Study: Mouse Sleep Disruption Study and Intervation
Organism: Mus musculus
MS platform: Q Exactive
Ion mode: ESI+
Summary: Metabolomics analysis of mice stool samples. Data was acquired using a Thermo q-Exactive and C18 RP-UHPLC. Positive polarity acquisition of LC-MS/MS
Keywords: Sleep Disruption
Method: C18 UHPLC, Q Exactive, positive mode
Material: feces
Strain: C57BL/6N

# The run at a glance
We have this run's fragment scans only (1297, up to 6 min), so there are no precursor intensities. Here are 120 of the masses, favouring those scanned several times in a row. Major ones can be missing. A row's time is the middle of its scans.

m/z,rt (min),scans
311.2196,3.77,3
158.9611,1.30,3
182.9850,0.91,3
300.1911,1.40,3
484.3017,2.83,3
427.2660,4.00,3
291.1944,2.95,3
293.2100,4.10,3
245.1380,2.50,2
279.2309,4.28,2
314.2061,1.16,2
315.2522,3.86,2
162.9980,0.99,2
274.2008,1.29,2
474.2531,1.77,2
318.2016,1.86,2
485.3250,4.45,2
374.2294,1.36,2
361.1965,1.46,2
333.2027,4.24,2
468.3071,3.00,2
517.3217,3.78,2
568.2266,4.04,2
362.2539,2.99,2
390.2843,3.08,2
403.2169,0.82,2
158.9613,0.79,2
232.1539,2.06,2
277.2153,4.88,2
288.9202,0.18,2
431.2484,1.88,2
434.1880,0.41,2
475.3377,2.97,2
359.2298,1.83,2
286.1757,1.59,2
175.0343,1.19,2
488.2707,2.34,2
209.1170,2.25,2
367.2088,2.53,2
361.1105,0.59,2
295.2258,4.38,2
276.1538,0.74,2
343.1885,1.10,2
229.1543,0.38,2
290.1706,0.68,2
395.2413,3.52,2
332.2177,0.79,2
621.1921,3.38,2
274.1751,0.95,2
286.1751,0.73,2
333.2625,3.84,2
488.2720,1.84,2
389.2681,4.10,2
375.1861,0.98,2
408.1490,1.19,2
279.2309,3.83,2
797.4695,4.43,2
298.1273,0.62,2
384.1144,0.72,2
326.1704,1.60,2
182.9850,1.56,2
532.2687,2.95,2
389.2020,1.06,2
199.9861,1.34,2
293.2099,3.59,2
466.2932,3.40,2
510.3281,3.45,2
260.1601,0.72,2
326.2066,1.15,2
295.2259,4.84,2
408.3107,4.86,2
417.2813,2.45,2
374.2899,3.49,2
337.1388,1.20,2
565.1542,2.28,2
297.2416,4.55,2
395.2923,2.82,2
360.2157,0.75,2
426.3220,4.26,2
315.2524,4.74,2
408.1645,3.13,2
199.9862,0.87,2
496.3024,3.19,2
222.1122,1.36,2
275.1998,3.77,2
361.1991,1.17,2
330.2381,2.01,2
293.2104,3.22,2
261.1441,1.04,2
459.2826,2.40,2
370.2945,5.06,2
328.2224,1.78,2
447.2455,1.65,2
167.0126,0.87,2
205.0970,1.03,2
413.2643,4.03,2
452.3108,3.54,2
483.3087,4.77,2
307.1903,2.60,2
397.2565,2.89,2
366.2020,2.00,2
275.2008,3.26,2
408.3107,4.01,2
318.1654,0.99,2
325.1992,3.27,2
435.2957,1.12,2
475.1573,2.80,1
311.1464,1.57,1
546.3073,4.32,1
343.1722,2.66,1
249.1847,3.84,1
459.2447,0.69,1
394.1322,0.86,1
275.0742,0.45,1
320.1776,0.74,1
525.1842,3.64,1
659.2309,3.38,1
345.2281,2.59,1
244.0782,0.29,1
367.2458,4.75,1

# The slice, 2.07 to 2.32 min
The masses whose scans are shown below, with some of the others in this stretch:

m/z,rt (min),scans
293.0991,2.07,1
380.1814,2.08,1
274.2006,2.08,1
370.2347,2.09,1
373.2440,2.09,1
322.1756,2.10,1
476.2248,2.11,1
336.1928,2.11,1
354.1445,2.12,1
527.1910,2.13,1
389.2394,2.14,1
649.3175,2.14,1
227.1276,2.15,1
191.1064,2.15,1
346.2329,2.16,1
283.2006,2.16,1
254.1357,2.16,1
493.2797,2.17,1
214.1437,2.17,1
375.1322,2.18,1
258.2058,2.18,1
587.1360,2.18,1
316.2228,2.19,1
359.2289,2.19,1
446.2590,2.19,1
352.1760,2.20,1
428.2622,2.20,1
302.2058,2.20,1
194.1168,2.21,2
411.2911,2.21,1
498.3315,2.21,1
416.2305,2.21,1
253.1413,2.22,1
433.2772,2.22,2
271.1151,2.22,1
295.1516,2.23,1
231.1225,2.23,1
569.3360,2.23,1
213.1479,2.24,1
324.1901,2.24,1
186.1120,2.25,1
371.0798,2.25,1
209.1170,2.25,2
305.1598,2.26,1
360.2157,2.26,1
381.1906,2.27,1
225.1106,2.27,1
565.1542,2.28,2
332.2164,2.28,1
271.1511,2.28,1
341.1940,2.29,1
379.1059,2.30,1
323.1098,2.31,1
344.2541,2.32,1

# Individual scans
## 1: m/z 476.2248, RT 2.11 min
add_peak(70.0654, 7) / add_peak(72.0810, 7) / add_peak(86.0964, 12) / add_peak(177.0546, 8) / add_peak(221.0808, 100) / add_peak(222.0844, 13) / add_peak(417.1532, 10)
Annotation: Composition C25H34NO8+; not identified further.
Annotated peaks: 417.1532 C22H25O8+ (C3H9N lost) | 221.0808 C12H13O4+ | 177.0546 C10H9O3+ | 86.0964 C5H12N+ | 72.0810 C4H10N+ | 70.0654 C4H8N+

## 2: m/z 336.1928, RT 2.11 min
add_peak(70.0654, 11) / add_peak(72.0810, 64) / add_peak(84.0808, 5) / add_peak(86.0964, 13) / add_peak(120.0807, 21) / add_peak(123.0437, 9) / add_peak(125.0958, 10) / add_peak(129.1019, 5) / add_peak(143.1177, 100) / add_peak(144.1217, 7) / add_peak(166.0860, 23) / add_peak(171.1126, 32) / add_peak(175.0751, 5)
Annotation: [M+H]+ of C17H25N3O4; a weak lead is Ala-Val-Phe, CC(N)C(=O)NC(C(=O)NC(Cc1ccccc1)C(=O)O)C(C)C or something close to it. Likely class: Polypeptides.
Annotated peaks: 175.0751 C11H11O2+ | 171.1126 C8H15N2O2+ | 166.0860 C9H12NO2+ | 143.1177 C7H15N2O+ | 129.1019 C6H13N2O+ | 125.0958 C8H13O+ | 123.0437 C7H7O2+ | 120.0807 C8H10N+ | 86.0964 C5H12N+ | 84.0808 C5H10N+ | 72.0810 C4H10N+ | 70.0654 C4H8N+
Ranked candidates for C17H25N3O4 [M+H]+: Ala-Val-Phe, CC(N)C(=O)NC(C(=O)NC(Cc1ccccc1)C(=O)O)C(C)C, p=0.25 | Val-Ala-Phe, CC(NC(=O)C(N)C(C)C)C(=O)NC(Cc1ccccc1)C(=O)O, p=0.07 | other, p=0.68

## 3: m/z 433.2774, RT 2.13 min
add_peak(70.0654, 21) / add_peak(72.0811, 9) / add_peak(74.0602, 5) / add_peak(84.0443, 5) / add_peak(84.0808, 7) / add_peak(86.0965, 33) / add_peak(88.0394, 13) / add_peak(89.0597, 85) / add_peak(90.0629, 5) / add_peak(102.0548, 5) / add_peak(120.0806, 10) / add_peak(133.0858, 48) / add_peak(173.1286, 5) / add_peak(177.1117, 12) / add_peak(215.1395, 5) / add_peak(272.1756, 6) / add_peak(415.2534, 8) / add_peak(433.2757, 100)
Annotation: Best ion formula, uncertain: C18H37N6O6+. Another ion of the same compound would help confirm this.
Annotated peaks: 433.2757 precursor | 272.1756 C16H22N3O+ | 215.1395 C10H19N2O3+ | 177.1117 C8H17O4+ | 173.1286 C8H17N2O2+ | 133.0858 C6H13O3+ | 120.0806 C8H10N+ | 102.0548 C4H8NO2+ | 89.0597 C4H9O2+ | 88.0394 C3H6NO2+ | 86.0965 C5H12N+ | 84.0808 C5H10N+ | 84.0443 C4H6NO+ | 74.0602 C3H8NO+ | 72.0811 C4H10N+ | 70.0654 C4H8N+

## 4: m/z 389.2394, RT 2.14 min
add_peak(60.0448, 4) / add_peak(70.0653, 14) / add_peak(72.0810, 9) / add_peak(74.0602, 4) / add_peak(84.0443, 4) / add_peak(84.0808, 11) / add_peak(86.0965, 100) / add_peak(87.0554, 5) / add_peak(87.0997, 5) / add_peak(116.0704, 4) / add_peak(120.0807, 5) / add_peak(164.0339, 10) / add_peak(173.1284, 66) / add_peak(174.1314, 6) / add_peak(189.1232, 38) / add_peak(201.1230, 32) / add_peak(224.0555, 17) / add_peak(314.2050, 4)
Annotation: C17H33N4O6+; most likely C17H32N4O6 as [M+H]+. No structure assigned. Likely class: Polypeptides.
Annotated peaks: 314.2050 C15H28N3O4+ (C2H5NO2 lost) | 201.1230 C9H17N2O3+ | 189.1232 C8H17N2O3+ | 173.1284 C8H17N2O2+ | 164.0339 C8H6NO3+ | 120.0807 C8H10N+ | 116.0704 C5H10NO2+ | 87.0554 C3H7N2O+ | 86.0965 C5H12N+ | 84.0808 C5H10N+ | 84.0443 C4H6NO+ | 74.0602 C3H8NO+ | 72.0810 C4H10N+ | 70.0653 C4H8N+ | 60.0448 C2H6NO+
Ranked candidates for C17H32N4O6 [M+H]+: CC(C)CC(NC(=O)C(N)CO)C(=O)NC(CC(C)C)C(=O)NCC(=O)O (in silico), p=0.12 | CCC(C)C(NC(=O)C(N)CO)C(=O)NC(CC(C)C)C(=O)NCC(=O)O (in silico), p=0.03 | other, p=0.85

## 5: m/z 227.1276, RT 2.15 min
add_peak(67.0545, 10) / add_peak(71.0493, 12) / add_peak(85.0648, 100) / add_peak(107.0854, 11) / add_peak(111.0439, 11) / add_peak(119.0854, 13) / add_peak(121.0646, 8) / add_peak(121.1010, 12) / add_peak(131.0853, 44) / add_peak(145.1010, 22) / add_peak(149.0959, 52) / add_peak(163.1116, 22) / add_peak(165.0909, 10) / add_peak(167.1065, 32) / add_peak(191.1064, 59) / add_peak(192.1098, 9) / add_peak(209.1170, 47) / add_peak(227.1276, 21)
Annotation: Tentative: 12-hydroxyjasmonic acid (C12H18O4, [M+H]+), O=C(O)CC1CCC(=O)C1CC=CCCO, or a close isomer. Class: Fatty Acyls.
Annotated peaks: 227.1276 precursor | 209.1170 C12H17O3+ (H2O lost) | 191.1064 C12H15O2+ (2 H2O lost) | 167.1065 C10H15O2+ (C2H4O2 lost) | 165.0909 C10H13O2+ (C2H6O2 lost) | 163.1116 C11H15O+ (CH2O2 + H2O lost) | 149.0959 C10H13O+ (C2H6O3 lost) | 145.1010 C11H13+ | 131.0853 C10H11+ | 119.0854 C9H11+ | 111.0439 C6H7O2+ | 85.0648 C5H9O+ | 71.0493 C4H7O+ | 67.0545 C5H7+

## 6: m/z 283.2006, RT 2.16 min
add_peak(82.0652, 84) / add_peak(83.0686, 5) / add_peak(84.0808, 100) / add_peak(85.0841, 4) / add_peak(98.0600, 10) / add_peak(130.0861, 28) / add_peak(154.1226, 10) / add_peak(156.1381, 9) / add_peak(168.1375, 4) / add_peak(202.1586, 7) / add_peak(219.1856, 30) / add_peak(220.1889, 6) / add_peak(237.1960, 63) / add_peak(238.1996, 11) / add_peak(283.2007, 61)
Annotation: Composition C15H27N2O3+; not identified further. Likely class: Carboxylic acids and derivatives.
Annotated peaks: 283.2007 precursor | 237.1960 C14H25N2O+ (CH2O2 lost) | 219.1856 C14H23N2+ (CH2O2 + H2O lost) | 202.1586 C14H20N+ | 168.1375 C10H18NO+ | 156.1381 C9H18NO+ | 154.1226 C9H16NO+ | 130.0861 C6H12NO2+ | 98.0600 C5H8NO+ | 84.0808 C5H10N+ | 82.0652 C5H8N+

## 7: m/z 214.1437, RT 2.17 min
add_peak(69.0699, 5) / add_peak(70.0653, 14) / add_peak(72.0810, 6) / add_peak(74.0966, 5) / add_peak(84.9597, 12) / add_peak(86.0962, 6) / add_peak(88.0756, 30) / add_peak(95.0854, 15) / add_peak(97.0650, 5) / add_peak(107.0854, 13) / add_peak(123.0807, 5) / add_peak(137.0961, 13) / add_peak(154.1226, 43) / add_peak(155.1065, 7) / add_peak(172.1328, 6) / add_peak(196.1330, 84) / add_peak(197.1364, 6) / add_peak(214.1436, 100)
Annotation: Composition C11H20NO3+; not identified further.
Annotated peaks: 214.1436 precursor | 196.1330 C11H18NO2+ (H2O lost) | 172.1328 C9H18NO2+ (C2H2O lost) | 155.1065 C9H15O2+ (C2H5NO lost) | 154.1226 C9H16NO+ (C2H4O2 lost) | 137.0961 C9H13O+ (C2H7NO2 lost) | 123.0807 C8H11O+ (C3H9NO2 lost) | 107.0854 C8H11+ | 97.0650 C6H9O+ | 95.0854 C7H11+ | 88.0756 C4H10NO+ | 86.0962 C5H12N+ | 74.0966 C4H12N+ | 72.0810 C4H10N+ | 70.0653 C4H8N+ | 69.0699 C5H9+

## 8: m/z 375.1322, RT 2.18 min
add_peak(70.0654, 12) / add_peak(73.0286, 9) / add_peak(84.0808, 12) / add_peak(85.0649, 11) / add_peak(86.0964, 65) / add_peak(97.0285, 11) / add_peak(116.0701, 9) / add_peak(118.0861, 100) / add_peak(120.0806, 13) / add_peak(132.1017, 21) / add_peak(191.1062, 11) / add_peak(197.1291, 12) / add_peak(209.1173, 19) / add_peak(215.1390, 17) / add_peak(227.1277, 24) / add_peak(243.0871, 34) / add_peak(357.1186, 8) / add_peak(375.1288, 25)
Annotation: Best ion formula, uncertain: C17H19N4O6+.
Annotated peaks: 375.1288 precursor | 357.1186 C17H17N4O5+ (H2O lost) | 243.0871 C12H11N4O2+ | 191.1062 C12H15O2+ | 120.0806 C8H10N+ | 118.0861 C5H12NO2+ | 116.0701 C5H10NO2+ | 97.0285 C5H5O2+ | 86.0964 C5H12N+ | 85.0649 C5H9O+ | 84.0808 C5H10N+ | 73.0286 C3H5O2+ | 70.0654 C4H8N+
Ranked candidates for C17H18N4O6 [M+H]+: Vitamin B2 aldehyde, Cc1cc2nc3c(=O)[nH]c(=O)nc-3n(CC(O)C(O)C(O)C=O)c2cc1C, p=0.41 | Cc1cc2nc3c(=O)[nH]c(=O)nc-3n(CC3OC(O)C(O)C3O)c2cc1C, p=0.11 | Cc1cc2nc3c(=O)[nH]c(=O)nc-3n(C3OCC(O)C(O)C3O)c2cc1C, p=0.06 | other, p=0.42

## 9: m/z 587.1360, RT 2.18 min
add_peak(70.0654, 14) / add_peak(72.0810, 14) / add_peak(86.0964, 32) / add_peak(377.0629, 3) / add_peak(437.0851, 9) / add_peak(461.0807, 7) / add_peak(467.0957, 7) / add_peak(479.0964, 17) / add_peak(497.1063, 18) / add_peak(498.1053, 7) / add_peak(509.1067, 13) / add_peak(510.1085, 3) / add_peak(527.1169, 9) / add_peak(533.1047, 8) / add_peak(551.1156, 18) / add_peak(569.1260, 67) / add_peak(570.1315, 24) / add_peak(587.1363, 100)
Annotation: Losses from the precursor: H2O to 569.1260, 2 H2O to 551.1156, 3 H2O to 533.1047, C2H4O2 to 527.1169. By mass alone: 86.0964 C5H12N+, 72.0810 C4H10N+, 70.0654 C4H8N+. Commonly read as 86.0964 (leucine or isoleucine immonium), 70.0654 (proline immonium), though other structures fit. Formula: undetermined. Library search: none.

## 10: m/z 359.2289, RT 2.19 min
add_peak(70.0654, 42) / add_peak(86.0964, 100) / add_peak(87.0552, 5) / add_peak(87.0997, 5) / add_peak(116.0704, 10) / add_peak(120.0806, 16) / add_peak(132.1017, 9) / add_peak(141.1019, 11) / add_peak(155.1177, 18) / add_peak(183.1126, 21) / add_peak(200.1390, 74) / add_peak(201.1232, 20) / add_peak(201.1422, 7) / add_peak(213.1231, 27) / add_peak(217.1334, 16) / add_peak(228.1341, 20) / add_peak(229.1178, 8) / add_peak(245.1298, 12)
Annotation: [M+H]+ of C16H30N4O5; a weak lead is Asn-Leu-Ile, CCC(C)C(NC(=O)C(CC(C)C)NC(=O)C(N)CC(N)=O)C(=O)O or something close to it. Likely class: Polypeptides.
Annotated peaks: 245.1298 C14H17N2O2+ | 229.1178 C10H17N2O4+ | 228.1341 C10H18N3O3+ | 217.1334 C13H17N2O+ | 213.1231 C10H17N2O3+ | 201.1232 C9H17N2O3+ | 200.1390 C9H18N3O2+ | 183.1126 C9H15N2O2+ | 155.1177 C8H15N2O+ | 141.1019 C7H13N2O+ | 132.1017 C6H14NO2+ | 120.0806 C8H10N+ | 116.0704 C5H10NO2+ | 87.0552 C3H7N2O+ | 86.0964 C5H12N+ | 70.0654 C4H8N+

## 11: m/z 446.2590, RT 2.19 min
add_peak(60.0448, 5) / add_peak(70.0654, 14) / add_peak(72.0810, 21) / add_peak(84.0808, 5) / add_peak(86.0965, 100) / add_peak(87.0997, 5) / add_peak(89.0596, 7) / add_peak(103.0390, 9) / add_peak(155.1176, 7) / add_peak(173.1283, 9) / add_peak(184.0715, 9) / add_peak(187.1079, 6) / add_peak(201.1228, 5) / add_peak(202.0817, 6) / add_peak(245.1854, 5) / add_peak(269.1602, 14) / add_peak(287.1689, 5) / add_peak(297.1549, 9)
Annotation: C19H36N5O7+; most likely C19H35N5O7 as [M+H]+. No structure assigned. Likely class: Polypeptides.
Annotated peaks: 297.1549 C13H21N4O4+ | 287.1689 C12H23N4O4+ | 245.1854 C12H25N2O3+ | 202.0817 C7H12N3O4+ | 201.1228 C9H17N2O3+ | 187.1079 C8H15N2O3+ | 184.0715 C7H10N3O3+ | 173.1283 C8H17N2O2+ | 155.1176 C8H15N2O+ | 103.0390 C4H7O3+ | 89.0596 C4H9O2+ | 86.0965 C5H12N+ | 84.0808 C5H10N+ | 72.0810 C4H10N+ | 70.0654 C4H8N+ | 60.0448 C2H6NO+

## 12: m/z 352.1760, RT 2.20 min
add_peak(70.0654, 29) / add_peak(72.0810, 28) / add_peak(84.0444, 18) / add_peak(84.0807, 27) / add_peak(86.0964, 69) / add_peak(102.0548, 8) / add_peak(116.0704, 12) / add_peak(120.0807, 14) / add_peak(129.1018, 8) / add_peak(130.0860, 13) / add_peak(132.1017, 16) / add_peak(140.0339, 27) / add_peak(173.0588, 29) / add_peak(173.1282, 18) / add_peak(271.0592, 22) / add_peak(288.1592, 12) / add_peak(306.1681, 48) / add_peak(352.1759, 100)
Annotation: Reads as metal adduct ion.

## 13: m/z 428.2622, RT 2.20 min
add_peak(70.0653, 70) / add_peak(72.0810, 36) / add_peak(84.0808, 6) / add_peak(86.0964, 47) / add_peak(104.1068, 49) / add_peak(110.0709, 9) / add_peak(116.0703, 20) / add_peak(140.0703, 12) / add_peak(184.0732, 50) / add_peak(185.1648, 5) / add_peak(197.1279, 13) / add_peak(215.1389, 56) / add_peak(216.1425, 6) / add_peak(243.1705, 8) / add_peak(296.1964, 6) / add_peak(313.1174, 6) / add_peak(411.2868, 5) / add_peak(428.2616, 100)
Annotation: By mass alone: 116.0703 C5H10NO2+, 104.1068 C5H14NO+, 86.0964 C5H12N+, 84.0808 C5H10N+, 72.0810 C4H10N+, 70.0653 C4H8N+. Commonly read as 104.1068 (choline), 70.0653 (proline immonium), though other structures fit. Formula: undetermined. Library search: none.

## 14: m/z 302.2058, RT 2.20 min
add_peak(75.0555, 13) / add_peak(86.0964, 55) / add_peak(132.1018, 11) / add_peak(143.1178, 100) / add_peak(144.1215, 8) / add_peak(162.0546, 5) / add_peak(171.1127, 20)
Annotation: C14H28N3O4+; most likely C14H27N3O4 as [M+H]+. No structure assigned.
Annotated peaks: 171.1127 C8H15N2O2+ | 162.0546 C9H8NO2+ | 143.1178 C7H15N2O+ | 132.1018 C6H14NO2+ | 86.0964 C5H12N+ | 75.0555 C2H7N2O+
Ranked candidates for C14H27N3O4 [M+H]+: Gly-Ile-Ile, CCC(C)C(NC(=O)C(NC(=O)CN)C(C)CC)C(=O)O, p=0.17 | Gly-Leu-Ile, CCC(C)C(NC(=O)C(CC(C)C)NC(=O)CN)C(=O)O, p=0.05 | Gly-Ile-Leu, CCC(C)C(NC(=O)CN)C(=O)NC(CC(C)C)C(=O)O, p=0.04 | other, p=0.74

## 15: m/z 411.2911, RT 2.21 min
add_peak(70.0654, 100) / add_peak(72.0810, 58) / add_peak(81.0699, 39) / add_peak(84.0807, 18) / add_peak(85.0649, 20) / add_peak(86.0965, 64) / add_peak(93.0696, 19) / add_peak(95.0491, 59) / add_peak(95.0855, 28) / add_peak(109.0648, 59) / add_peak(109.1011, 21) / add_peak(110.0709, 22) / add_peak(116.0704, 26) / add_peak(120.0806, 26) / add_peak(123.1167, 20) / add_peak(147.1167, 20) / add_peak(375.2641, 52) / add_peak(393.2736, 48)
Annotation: By mass alone: 147.1167 C11H15+, 123.1167 C9H15+, 120.0806 C8H10N+, 116.0704 C5H10NO2+, 109.1011 C8H13+, 95.0855 C7H11+, 93.0696 C7H9+, 86.0965 C5H12N+, 84.0807 C5H10N+, 81.0699 C6H9+, 72.0810 C4H10N+, 70.0654 C4H8N+. Commonly read as 120.0806 (phenylalanine immonium), 86.0965 (leucine or isoleucine immonium), 84.0807 (lysine or pipecolate immonium), though other structures fit. Formula: undetermined. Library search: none.

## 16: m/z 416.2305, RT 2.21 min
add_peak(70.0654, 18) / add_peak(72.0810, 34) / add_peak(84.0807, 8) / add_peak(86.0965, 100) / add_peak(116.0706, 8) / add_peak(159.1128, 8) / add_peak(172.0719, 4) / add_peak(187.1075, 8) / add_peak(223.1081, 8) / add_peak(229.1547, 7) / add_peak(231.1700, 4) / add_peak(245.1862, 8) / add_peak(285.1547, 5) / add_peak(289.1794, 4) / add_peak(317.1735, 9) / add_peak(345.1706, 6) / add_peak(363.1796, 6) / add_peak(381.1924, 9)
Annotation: Best ion formula, uncertain: C20H34NO8+. This scan alone may not settle the call.
Annotated peaks: 381.1924 C20H29O7+ (H2O + NH3 lost) | 363.1796 C20H27O6+ (2 H2O + NH3 lost) | 345.1706 C20H25O5+ | 317.1735 C19H25O4+ | 289.1794 C18H25O3+ | 285.1547 C11H25O8+

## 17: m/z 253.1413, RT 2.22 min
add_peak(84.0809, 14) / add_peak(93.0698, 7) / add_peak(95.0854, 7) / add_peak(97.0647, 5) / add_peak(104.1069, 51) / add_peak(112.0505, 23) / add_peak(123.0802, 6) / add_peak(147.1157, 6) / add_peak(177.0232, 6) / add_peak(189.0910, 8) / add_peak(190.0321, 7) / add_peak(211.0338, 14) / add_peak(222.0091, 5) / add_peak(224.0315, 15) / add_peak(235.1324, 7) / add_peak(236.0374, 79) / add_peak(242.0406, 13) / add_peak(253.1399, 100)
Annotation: By mass alone: 104.1069 C5H14NO+, 95.0854 C7H11+, 84.0809 C5H10N+. Commonly read as 104.1069 (choline), 84.0809 (lysine or pipecolate immonium), though other structures fit. Formula: undetermined. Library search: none.

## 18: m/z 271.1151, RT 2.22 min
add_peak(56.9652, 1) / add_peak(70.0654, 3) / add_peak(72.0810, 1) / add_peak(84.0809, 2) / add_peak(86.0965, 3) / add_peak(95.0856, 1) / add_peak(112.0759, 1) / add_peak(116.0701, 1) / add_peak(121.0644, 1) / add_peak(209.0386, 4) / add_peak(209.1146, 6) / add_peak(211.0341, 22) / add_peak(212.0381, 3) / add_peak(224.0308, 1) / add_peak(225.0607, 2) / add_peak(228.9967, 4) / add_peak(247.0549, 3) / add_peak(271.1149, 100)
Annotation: By mass alone: 95.0856 C7H11+, 86.0965 C5H12N+, 84.0809 C5H10N+, 72.0810 C4H10N+, 70.0654 C4H8N+. Formula: undetermined. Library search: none.

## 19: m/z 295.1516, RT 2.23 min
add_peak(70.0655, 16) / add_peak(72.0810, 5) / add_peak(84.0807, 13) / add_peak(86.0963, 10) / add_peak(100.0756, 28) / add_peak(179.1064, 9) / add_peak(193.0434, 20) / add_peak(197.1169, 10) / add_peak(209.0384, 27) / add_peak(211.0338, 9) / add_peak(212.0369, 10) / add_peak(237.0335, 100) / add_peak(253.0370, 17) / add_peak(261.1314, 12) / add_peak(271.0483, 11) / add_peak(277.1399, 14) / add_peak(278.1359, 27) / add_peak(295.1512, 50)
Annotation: Losses from the precursor: H2O to 277.1399. By mass alone: 86.0963 C5H12N+, 84.0807 C5H10N+, 70.0655 C4H8N+. Commonly read as 70.0655 (proline immonium), though other structures fit. Formula: undetermined. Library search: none.

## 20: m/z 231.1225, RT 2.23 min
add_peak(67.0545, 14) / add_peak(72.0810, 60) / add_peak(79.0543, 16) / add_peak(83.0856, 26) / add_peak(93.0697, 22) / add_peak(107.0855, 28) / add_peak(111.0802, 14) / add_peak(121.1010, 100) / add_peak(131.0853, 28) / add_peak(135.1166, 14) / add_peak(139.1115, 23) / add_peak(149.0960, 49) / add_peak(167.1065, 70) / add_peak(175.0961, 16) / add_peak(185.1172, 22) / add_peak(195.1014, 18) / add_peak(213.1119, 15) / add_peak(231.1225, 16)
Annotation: C11H19O5+; most likely C11H18O5 as [M+H]+. No structure assigned.
Annotated peaks: 231.1225 precursor | 213.1119 C11H17O4+ (H2O lost) | 195.1014 C11H15O3+ (2 H2O lost) | 185.1172 C10H17O3+ (CH2O2 lost) | 175.0961 C8H15O4+ (C3H4O lost) | 167.1065 C10H15O2+ (CH2O2 + H2O lost) | 149.0960 C10H13O+ | 139.1115 C9H15O+ (C2H4O4 lost) | 135.1166 C10H15+ (CH4O5 lost) | 131.0853 C10H11+ | 121.1010 C9H13+ | 111.0802 C7H11O+ | 107.0855 C8H11+ | 93.0697 C7H9+ | 83.0856 C6H11+ | 79.0543 C6H7+ | 67.0545 C5H7+

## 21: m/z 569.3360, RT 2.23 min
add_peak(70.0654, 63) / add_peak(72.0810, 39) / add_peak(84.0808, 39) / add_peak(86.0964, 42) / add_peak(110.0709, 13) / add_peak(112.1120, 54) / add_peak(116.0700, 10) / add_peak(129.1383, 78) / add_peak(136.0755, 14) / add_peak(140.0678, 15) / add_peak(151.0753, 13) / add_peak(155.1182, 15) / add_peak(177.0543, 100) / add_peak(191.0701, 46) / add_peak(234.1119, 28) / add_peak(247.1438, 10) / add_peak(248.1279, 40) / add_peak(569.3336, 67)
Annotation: C31H45N4O6+; most likely C31H44N4O6 as [M+H]+. No structure assigned. This scan alone may not settle the call.
Annotated peaks: 569.3336 precursor | 248.1279 C14H18NO3+ | 247.1438 C14H19N2O2+ | 234.1119 C13H16NO3+ | 191.0701 C11H11O3+ | 177.0543 C10H9O3+ | 155.1182 C8H15N2O+ | 151.0753 C9H11O2+ | 136.0755 C8H10NO+ | 129.1383 C7H17N2+ | 116.0700 C5H10NO2+ | 112.1120 C7H14N+ | 110.0709 C5H8N3+ | 86.0964 C5H12N+ | 84.0808 C5H10N+ | 72.0810 C4H10N+ | 70.0654 C4H8N+

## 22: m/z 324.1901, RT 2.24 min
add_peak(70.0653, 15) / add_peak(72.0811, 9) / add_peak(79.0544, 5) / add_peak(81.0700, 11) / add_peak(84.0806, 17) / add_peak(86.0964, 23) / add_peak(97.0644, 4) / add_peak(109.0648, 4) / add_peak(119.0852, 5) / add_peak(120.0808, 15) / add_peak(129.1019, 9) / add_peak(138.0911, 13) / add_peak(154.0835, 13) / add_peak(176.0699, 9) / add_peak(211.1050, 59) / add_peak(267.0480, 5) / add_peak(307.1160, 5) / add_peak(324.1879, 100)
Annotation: Elutes with scan 14, and together they fit one molecule, C14H27N3O4, as [M+H]+ there and [M+Na]+ here. That would make the ion C14H27N3NaO4+.
Annotated peaks: 324.1879 precursor | 211.1050 C8H16N2NaO3+ | 176.0699 C10H10NO2+ | 154.0835 C6H13NNaO2+ | 138.0911 C8H12NO+ | 129.1019 C6H13N2O+ | 120.0808 C8H10N+ | 119.0852 C9H11+ | 109.0648 C7H9O+ | 97.0644 C6H9O+ | 86.0964 C5H12N+ | 84.0806 C5H10N+ | 81.0700 C6H9+ | 79.0544 C6H7+ | 72.0811 C4H10N+ | 70.0653 C4H8N+

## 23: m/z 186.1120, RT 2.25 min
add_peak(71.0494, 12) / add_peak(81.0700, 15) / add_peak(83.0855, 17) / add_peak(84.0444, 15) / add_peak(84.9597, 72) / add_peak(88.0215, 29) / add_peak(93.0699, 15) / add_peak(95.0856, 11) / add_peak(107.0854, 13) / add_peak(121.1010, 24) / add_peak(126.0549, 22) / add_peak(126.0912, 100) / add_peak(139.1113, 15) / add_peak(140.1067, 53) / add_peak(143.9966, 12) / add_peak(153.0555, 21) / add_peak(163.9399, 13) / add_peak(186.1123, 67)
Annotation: C9H16NO3+; most likely C9H15NO3 as [M+H]+. No structure assigned.
Annotated peaks: 186.1123 precursor | 140.1067 C8H14NO+ (CH2O2 lost) | 126.0912 C7H12NO+ (C2H4O2 lost) | 126.0549 C6H8NO2+ (C3H8O lost) | 107.0854 C8H11+ (CH5NO3 lost) | 95.0856 C7H11+ (C2H5NO3 lost) | 93.0699 C7H9+ (C2H7NO3 lost) | 84.0444 C4H6NO+ | 83.0855 C6H11+ | 81.0700 C6H9+ | 71.0494 C4H7O+

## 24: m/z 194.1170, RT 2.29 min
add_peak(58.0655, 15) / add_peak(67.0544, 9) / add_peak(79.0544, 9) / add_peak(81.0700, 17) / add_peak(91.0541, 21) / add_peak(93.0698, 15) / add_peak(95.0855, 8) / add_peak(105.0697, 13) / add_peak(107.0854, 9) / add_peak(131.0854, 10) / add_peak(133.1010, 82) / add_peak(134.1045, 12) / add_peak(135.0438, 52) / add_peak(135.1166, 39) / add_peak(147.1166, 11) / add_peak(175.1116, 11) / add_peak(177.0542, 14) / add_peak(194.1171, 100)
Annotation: C11H16NO2+; most likely C11H15NO2 as [M+H]+. No structure assigned.
Annotated peaks: 194.1171 precursor | 135.1166 C10H15+ (CHNO2 lost) | 135.0438 C8H7O2+ (C3H9N lost) | 133.1010 C10H13+ (CH3NO2 lost) | 131.0854 C10H11+ (CH5NO2 lost) | 107.0854 C8H11+ (C3H5NO2 lost) | 105.0697 C8H9+ (C3H7NO2 lost) | 95.0855 C7H11+ (C4H5NO2 lost) | 93.0698 C7H9+ | 91.0541 C7H7+ | 81.0700 C6H9+ | 79.0544 C6H7+ | 67.0544 C5H7+ | 58.0655 C3H8N+

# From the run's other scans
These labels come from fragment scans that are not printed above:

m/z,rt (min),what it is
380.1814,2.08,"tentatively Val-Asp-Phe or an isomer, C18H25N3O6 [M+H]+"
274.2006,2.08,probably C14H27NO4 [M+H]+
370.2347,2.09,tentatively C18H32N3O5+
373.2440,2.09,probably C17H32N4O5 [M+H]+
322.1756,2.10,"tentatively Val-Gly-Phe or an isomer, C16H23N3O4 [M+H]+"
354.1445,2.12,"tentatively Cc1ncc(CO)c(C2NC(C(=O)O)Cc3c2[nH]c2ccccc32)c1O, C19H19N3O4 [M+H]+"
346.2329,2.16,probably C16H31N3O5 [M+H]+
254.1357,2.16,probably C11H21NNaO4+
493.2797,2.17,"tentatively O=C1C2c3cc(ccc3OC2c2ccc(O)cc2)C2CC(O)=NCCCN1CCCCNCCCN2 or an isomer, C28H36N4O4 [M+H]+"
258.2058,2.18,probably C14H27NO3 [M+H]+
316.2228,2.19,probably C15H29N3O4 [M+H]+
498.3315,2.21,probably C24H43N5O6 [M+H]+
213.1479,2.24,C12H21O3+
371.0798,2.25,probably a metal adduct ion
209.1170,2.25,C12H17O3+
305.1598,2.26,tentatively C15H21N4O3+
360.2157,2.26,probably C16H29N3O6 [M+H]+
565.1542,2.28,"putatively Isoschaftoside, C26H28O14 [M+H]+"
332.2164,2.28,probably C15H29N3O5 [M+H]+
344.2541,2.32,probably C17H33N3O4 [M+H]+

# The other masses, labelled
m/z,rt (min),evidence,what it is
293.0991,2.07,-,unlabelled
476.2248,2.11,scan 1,C25H34NO8+
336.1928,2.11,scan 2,"tentatively Ala-Val-Phe or an isomer, C17H25N3O4 [M+H]+"
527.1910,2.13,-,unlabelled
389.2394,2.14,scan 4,probably C17H32N4O6 [M+H]+
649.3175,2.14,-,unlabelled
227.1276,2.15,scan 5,"tentatively 12-hydroxyjasmonic acid or an isomer, C12H18O4 [M+H]+"
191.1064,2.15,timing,probably [M+H-2H2O]+ of the molecule that gives 227.1276 (tentatively 12-hydroxyjasmonic acid or an isomer)
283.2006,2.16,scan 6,C15H27N2O3+
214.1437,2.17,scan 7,C11H20NO3+
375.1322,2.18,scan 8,tentatively C17H19N4O6+
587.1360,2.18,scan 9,unlabelled
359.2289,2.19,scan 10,"tentatively Asn-Leu-Ile or an isomer, C16H30N4O5 [M+H]+"
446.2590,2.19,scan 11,probably C19H35N5O7 [M+H]+
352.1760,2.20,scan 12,probably a metal adduct ion
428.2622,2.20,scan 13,unlabelled
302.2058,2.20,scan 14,probably C14H27N3O4 [M+H]+
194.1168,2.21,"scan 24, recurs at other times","probably C11H15NO2 [M+H]+ (perhaps background, or a peak's tail)"
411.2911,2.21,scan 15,unlabelled
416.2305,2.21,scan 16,tentatively C20H34NO8+
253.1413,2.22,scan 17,unlabelled
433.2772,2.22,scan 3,tentatively C18H37N6O6+
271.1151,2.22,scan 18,unlabelled
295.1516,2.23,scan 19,unlabelled
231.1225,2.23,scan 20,probably C11H18O5 [M+H]+
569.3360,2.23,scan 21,probably C31H44N4O6 [M+H]+
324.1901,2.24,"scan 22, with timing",probably [M+Na]+ of the molecule that gives 302.2058 (C14H27N3O4)
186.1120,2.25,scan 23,probably C9H15NO3 [M+H]+
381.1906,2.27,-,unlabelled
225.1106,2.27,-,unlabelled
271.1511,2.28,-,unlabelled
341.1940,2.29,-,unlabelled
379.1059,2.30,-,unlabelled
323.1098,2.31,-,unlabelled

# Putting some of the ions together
- At 2.15 min, 2 masses probably come from one molecule, tentatively 12-hydroxyjasmonic acid or an isomer (C12H18O4): 227.1276 [M+H]+ and 191.1064 [M+H-2H2O]+.
- At 2.20 min, 2 masses probably come from one molecule, C14H27N3O4: 302.2058 [M+H]+ and 324.1901 [M+Na]+.